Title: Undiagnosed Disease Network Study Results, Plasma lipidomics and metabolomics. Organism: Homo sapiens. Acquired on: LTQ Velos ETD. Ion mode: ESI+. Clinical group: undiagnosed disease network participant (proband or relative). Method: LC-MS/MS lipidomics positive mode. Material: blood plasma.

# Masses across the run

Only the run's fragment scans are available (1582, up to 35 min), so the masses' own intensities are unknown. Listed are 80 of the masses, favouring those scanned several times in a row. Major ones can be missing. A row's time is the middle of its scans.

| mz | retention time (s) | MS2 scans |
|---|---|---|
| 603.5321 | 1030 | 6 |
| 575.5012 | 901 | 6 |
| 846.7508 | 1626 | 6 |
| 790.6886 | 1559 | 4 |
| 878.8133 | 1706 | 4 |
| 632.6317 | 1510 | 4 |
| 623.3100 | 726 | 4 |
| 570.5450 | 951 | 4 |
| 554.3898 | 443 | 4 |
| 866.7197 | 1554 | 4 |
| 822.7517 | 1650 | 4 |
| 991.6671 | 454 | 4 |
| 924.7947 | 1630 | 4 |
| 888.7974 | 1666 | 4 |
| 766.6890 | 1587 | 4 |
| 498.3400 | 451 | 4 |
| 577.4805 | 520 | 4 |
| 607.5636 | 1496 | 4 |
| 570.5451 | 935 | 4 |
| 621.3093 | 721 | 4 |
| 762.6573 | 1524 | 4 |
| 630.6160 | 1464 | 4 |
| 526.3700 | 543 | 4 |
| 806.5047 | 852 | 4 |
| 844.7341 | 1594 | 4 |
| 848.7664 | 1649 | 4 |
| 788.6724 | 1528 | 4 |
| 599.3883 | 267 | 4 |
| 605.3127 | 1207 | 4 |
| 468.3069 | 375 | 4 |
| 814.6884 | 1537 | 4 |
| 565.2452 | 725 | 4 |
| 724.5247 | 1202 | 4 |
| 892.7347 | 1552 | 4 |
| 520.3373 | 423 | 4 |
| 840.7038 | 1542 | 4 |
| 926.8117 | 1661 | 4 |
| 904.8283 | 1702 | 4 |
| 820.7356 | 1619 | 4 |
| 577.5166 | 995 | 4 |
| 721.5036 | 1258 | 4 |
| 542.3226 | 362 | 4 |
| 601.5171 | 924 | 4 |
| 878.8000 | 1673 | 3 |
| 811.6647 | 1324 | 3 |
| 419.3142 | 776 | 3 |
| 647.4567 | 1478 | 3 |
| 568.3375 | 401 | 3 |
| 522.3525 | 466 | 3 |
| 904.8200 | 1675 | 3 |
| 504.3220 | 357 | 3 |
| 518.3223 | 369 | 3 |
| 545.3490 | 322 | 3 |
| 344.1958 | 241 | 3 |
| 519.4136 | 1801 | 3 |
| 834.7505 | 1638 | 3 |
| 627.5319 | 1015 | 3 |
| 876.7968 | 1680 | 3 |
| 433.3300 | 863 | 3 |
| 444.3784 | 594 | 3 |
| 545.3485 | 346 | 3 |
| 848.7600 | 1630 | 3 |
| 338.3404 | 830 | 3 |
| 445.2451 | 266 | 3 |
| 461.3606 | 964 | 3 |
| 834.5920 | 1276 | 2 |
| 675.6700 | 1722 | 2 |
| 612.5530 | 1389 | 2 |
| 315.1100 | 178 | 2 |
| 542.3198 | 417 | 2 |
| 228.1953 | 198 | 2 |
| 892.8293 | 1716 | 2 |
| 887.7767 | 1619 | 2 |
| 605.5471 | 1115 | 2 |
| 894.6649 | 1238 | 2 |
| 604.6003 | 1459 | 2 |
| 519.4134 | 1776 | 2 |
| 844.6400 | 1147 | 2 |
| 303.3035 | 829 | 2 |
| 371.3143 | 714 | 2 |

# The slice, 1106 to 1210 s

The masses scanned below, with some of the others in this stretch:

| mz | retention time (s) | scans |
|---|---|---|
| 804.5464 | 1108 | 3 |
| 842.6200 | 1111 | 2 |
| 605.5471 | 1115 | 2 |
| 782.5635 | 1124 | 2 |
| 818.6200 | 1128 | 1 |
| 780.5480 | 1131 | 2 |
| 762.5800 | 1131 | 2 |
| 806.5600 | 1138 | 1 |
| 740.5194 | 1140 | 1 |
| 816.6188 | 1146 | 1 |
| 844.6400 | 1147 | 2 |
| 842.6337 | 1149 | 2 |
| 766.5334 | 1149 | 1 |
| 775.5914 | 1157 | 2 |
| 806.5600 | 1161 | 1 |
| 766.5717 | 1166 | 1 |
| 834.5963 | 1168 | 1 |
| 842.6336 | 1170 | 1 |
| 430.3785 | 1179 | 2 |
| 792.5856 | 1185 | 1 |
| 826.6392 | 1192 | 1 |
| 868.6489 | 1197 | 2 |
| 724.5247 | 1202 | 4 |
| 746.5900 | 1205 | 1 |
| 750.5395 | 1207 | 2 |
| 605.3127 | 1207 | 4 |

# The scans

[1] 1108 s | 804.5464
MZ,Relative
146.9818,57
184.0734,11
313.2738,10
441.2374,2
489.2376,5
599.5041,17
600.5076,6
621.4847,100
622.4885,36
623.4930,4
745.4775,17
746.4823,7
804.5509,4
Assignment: C44H80NNaO8P+; most likely C44H80NO8P as [M+Na]+. No structure assigned. (p = 0.93). Class: Glycerophospholipids.
Annotated peaks:
  146.9818 = C2H5NaO4P+
  313.2738 = C19H37O3+
  489.2376 = C25H39NaO6P+
  599.5041 = C39H67O4+
  745.4775 = C41H71NaO8P+ loss of C3H9N
  804.5509 = C44H80NNaO8P+ (precursor)

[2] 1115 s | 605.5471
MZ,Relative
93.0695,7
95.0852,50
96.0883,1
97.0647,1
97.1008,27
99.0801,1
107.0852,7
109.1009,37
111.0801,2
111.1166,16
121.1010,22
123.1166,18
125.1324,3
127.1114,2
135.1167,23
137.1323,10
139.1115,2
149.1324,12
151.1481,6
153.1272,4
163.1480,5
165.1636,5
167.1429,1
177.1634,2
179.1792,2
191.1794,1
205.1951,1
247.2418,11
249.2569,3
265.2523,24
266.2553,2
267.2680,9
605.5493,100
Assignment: C39H73O4+; most likely C39H74O5 as [M+H-H2O]+. No structure assigned. (p = 0.95). Class: Glycerolipids.
Annotated peaks:
  93.0695 = C7H9+
  95.0852 = C7H11+
  97.1008 = C7H13+
  107.0852 = C8H11+
  109.1009 = C8H13+
  111.1166 = C8H15+
  121.1010 = C9H13+
  123.1166 = C9H15+
  125.1324 = C9H17+
  135.1167 = C10H15+
  137.1323 = C10H17+
  149.1324 = C11H17+
  151.1481 = C11H19+
  153.1272 = C10H17O+
  163.1480 = C12H19+
  165.1636 = C12H21+
  247.2418 = C18H31+
  249.2569 = C18H33+
  265.2523 = C18H33O+
  267.2680 = C18H35O+
  605.5493 = C39H73O4+ (precursor)

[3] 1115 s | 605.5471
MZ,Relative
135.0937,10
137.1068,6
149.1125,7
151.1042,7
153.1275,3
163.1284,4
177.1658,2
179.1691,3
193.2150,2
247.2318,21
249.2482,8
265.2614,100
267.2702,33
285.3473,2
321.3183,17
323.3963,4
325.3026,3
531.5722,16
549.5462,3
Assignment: Ion formula C39H73O4+; adduct and structure open. This scan alone may not settle the call.

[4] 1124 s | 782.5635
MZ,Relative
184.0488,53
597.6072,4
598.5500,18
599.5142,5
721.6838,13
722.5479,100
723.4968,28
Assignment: Tentatively the lipid PC 36:4 (C44H80NO8P, [M+H]+). This scan alone may not settle the call. (p = 0.65).
Annotated peaks:
  599.5142 = C36H72O4P+
  722.5479 = C42H77NO6P+ loss of C2H4O2
  723.4968 = C41H72O8P+ loss of C3H9N

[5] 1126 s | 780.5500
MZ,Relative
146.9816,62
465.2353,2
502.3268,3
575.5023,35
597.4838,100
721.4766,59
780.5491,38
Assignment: C42H80NNaO8P+; most likely C42H80NO8P as [M+Na]+. No structure assigned. (p = 0.83). Class: Glycerophospholipids.
Annotated peaks:
  146.9816 = C2H5NaO4P+
  721.4766 = C39H71NaO8P+ loss of C3H9N
  780.5491 = C42H80NNaO8P+ (precursor)

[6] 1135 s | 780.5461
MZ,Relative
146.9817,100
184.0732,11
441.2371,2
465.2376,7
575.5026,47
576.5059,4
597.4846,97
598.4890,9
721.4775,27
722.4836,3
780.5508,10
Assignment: C42H80NNaO8P+; most likely C42H80NO8P as [M+Na]+. No structure assigned. (p = 0.83). Class: Glycerophospholipids.
Annotated peaks:
  146.9817 = C2H5NaO4P+
  465.2376 = C23H39NaO6P+
  721.4775 = C39H71NaO8P+ loss of C3H9N
  780.5508 = C42H80NNaO8P+ (precursor)

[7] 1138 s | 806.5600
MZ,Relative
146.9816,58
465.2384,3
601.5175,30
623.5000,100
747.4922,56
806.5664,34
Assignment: Tentative composition C44H82NNaO8P+. (p = 0.72). Class: Glycerophospholipids. This scan alone may not settle the call.
Annotated peaks:
  146.9816 = C2H5NaO4P+
  747.4922 = C41H73NaO8P+ loss of C3H9N
  806.5664 = C44H82NNaO8P+ (precursor)

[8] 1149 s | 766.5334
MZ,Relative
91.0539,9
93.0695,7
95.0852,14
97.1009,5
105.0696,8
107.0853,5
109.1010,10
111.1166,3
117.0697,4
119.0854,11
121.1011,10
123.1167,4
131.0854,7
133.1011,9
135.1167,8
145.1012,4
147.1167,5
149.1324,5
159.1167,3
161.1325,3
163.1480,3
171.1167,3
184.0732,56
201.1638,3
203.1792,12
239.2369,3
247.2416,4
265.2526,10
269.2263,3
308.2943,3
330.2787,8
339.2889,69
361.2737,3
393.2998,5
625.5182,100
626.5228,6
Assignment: Ion formula C43H77NO8P+; adduct and structure open. (p = 0.99). Class: Glycerophospholipids.
Annotated peaks:
  91.0539 = C7H7+
  93.0695 = C7H9+
  95.0852 = C7H11+
  97.1009 = C7H13+
  105.0696 = C8H9+
  107.0853 = C8H11+
  109.1010 = C8H13+
  117.0697 = C9H9+
  119.0854 = C9H11+
  121.1011 = C9H13+
  123.1167 = C9H15+
  131.0854 = C10H11+
  133.1011 = C10H13+
  135.1167 = C10H15+
  145.1012 = C11H13+
  147.1167 = C11H15+
  149.1324 = C11H17+
  184.0732 = C5H15NO4P+
  203.1792 = C15H23+
  247.2416 = C18H31+
  265.2526 = C18H33O+
  330.2787 = C22H36NO+
  339.2889 = C21H39O3+
  393.2998 = C24H41O4+
  625.5182 = C41H69O4+

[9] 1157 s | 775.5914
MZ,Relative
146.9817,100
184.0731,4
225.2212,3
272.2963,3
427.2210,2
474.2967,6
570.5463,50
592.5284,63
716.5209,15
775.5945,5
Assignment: Tentative composition C42H84N2O8P+. (p = 0.79). Class: Glycerophospholipids. This scan alone may not settle the call.
Annotated peaks:
  184.0731 = C5H15NO4P+
  474.2967 = C24H45NO6P+
  570.5463 = C35H72NO4+
  592.5284 = C37H70NO4+
  716.5209 = C39H75NO8P+ loss of C3H9N
  775.5945 = C42H84N2O8P+ (precursor)

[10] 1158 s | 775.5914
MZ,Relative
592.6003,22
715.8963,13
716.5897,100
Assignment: Tentative composition C42H84N2O8P+. This scan alone may not settle the call.

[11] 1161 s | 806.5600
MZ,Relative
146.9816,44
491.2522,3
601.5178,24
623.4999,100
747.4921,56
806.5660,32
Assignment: Tentative composition C44H82NNaO8P+. (p = 0.74). Class: Glycerophospholipids.
Annotated peaks:
  146.9816 = C2H5NaO4P+
  747.4921 = C41H73NaO8P+ loss of C3H9N
  806.5660 = C44H82NNaO8P+ (precursor)

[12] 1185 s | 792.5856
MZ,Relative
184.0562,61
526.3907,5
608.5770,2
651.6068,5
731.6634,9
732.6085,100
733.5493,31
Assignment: Tentative composition C46H83NO7P+. This scan alone may not settle the call.

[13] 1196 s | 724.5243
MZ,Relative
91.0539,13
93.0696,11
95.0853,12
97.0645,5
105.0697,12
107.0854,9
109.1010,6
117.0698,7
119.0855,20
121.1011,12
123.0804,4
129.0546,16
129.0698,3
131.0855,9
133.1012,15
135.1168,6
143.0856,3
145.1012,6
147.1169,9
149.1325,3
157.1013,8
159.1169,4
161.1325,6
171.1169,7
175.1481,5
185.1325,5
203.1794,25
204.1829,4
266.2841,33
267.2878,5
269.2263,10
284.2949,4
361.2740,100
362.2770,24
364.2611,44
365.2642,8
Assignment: Ion formula C41H75NO7P+; adduct and structure open. (p = 1.00). Class: Glycerophospholipids.
Annotated peaks:
  91.0539 = C7H7+
  93.0696 = C7H9+
  95.0853 = C7H11+
  97.0645 = C6H9O+
  105.0697 = C8H9+
  107.0854 = C8H11+
  109.1010 = C8H13+
  117.0698 = C9H9+
  119.0855 = C9H11+
  121.1011 = C9H13+
  129.0546 = C6H9O3+
  131.0855 = C10H11+
  133.1012 = C10H13+
  135.1168 = C10H15+
  145.1012 = C11H13+
  147.1169 = C11H15+
  157.1013 = C12H13+
  161.1325 = C12H17+
  171.1169 = C13H15+
  175.1481 = C13H19+
  185.1325 = C14H17+
  203.1794 = C15H23+
  266.2841 = C18H36N+
  269.2263 = C20H29+
  361.2740 = C23H37O3+

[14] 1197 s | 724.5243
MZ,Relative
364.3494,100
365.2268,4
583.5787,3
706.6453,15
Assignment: Ion formula C41H75NO7P+; adduct and structure open. This scan alone may not settle the call. Some main peaks are unassigned, so the spectrum may be mixed.

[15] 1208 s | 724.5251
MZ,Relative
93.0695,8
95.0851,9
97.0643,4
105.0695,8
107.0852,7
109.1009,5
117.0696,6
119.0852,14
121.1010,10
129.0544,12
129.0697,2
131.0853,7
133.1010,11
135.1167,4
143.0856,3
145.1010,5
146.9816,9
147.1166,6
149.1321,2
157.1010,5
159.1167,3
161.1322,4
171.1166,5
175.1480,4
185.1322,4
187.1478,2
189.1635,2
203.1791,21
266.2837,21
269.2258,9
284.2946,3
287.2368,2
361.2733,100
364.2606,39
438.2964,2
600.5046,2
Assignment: Ion formula C41H75NO7P+; adduct and structure open. (p = 1.00). Class: Glycerophospholipids.
Annotated peaks:
  93.0695 = C7H9+
  95.0851 = C7H11+
  105.0695 = C8H9+
  107.0852 = C8H11+
  109.1009 = C8H13+
  117.0696 = C9H9+
  119.0852 = C9H11+
  121.1010 = C9H13+
  129.0544 = C6H9O3+
  131.0853 = C10H11+
  133.1010 = C10H13+
  145.1010 = C11H13+
  147.1166 = C11H15+
  157.1010 = C12H13+
  161.1322 = C12H17+
  171.1166 = C13H15+
  203.1791 = C15H23+
  266.2837 = C18H36N+
  269.2258 = C20H29+
  361.2733 = C23H37O3+
  364.2606 = C18H39NO4P+

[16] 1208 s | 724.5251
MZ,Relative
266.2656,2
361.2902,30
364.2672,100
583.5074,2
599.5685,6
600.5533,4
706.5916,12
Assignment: Tentative composition C41H75NO7P+.

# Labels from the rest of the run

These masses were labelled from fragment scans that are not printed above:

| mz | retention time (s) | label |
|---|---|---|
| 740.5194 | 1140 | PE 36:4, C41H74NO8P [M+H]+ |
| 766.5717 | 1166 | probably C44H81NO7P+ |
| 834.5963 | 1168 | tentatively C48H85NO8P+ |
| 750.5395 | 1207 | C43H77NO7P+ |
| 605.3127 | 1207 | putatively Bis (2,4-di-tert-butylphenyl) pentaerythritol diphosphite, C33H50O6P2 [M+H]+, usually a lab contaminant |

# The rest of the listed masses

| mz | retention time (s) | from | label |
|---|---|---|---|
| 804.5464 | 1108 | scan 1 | probably C44H80NO8P [M+Na]+ |
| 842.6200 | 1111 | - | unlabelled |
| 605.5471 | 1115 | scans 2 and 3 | probably C39H74O5 [M+H-H2O]+ |
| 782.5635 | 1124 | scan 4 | tentatively PC 36:4, C44H80NO8P [M+H]+ |
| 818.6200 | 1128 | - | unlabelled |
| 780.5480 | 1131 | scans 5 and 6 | probably C42H80NO8P [M+Na]+ |
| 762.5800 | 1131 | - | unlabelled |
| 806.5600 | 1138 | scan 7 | tentatively C44H82NNaO8P+ |
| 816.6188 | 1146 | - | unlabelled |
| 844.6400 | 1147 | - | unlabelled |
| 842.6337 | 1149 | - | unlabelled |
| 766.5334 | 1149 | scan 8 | C43H77NO8P+ |
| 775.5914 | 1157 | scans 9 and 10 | tentatively C42H84N2O8P+ |
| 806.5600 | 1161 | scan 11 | tentatively C44H82NNaO8P+ |
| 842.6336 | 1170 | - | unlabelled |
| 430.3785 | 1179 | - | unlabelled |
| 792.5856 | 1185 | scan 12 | tentatively C46H83NO7P+ |
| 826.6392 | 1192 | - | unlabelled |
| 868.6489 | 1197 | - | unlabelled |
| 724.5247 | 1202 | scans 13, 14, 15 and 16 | C41H75NO7P+ |
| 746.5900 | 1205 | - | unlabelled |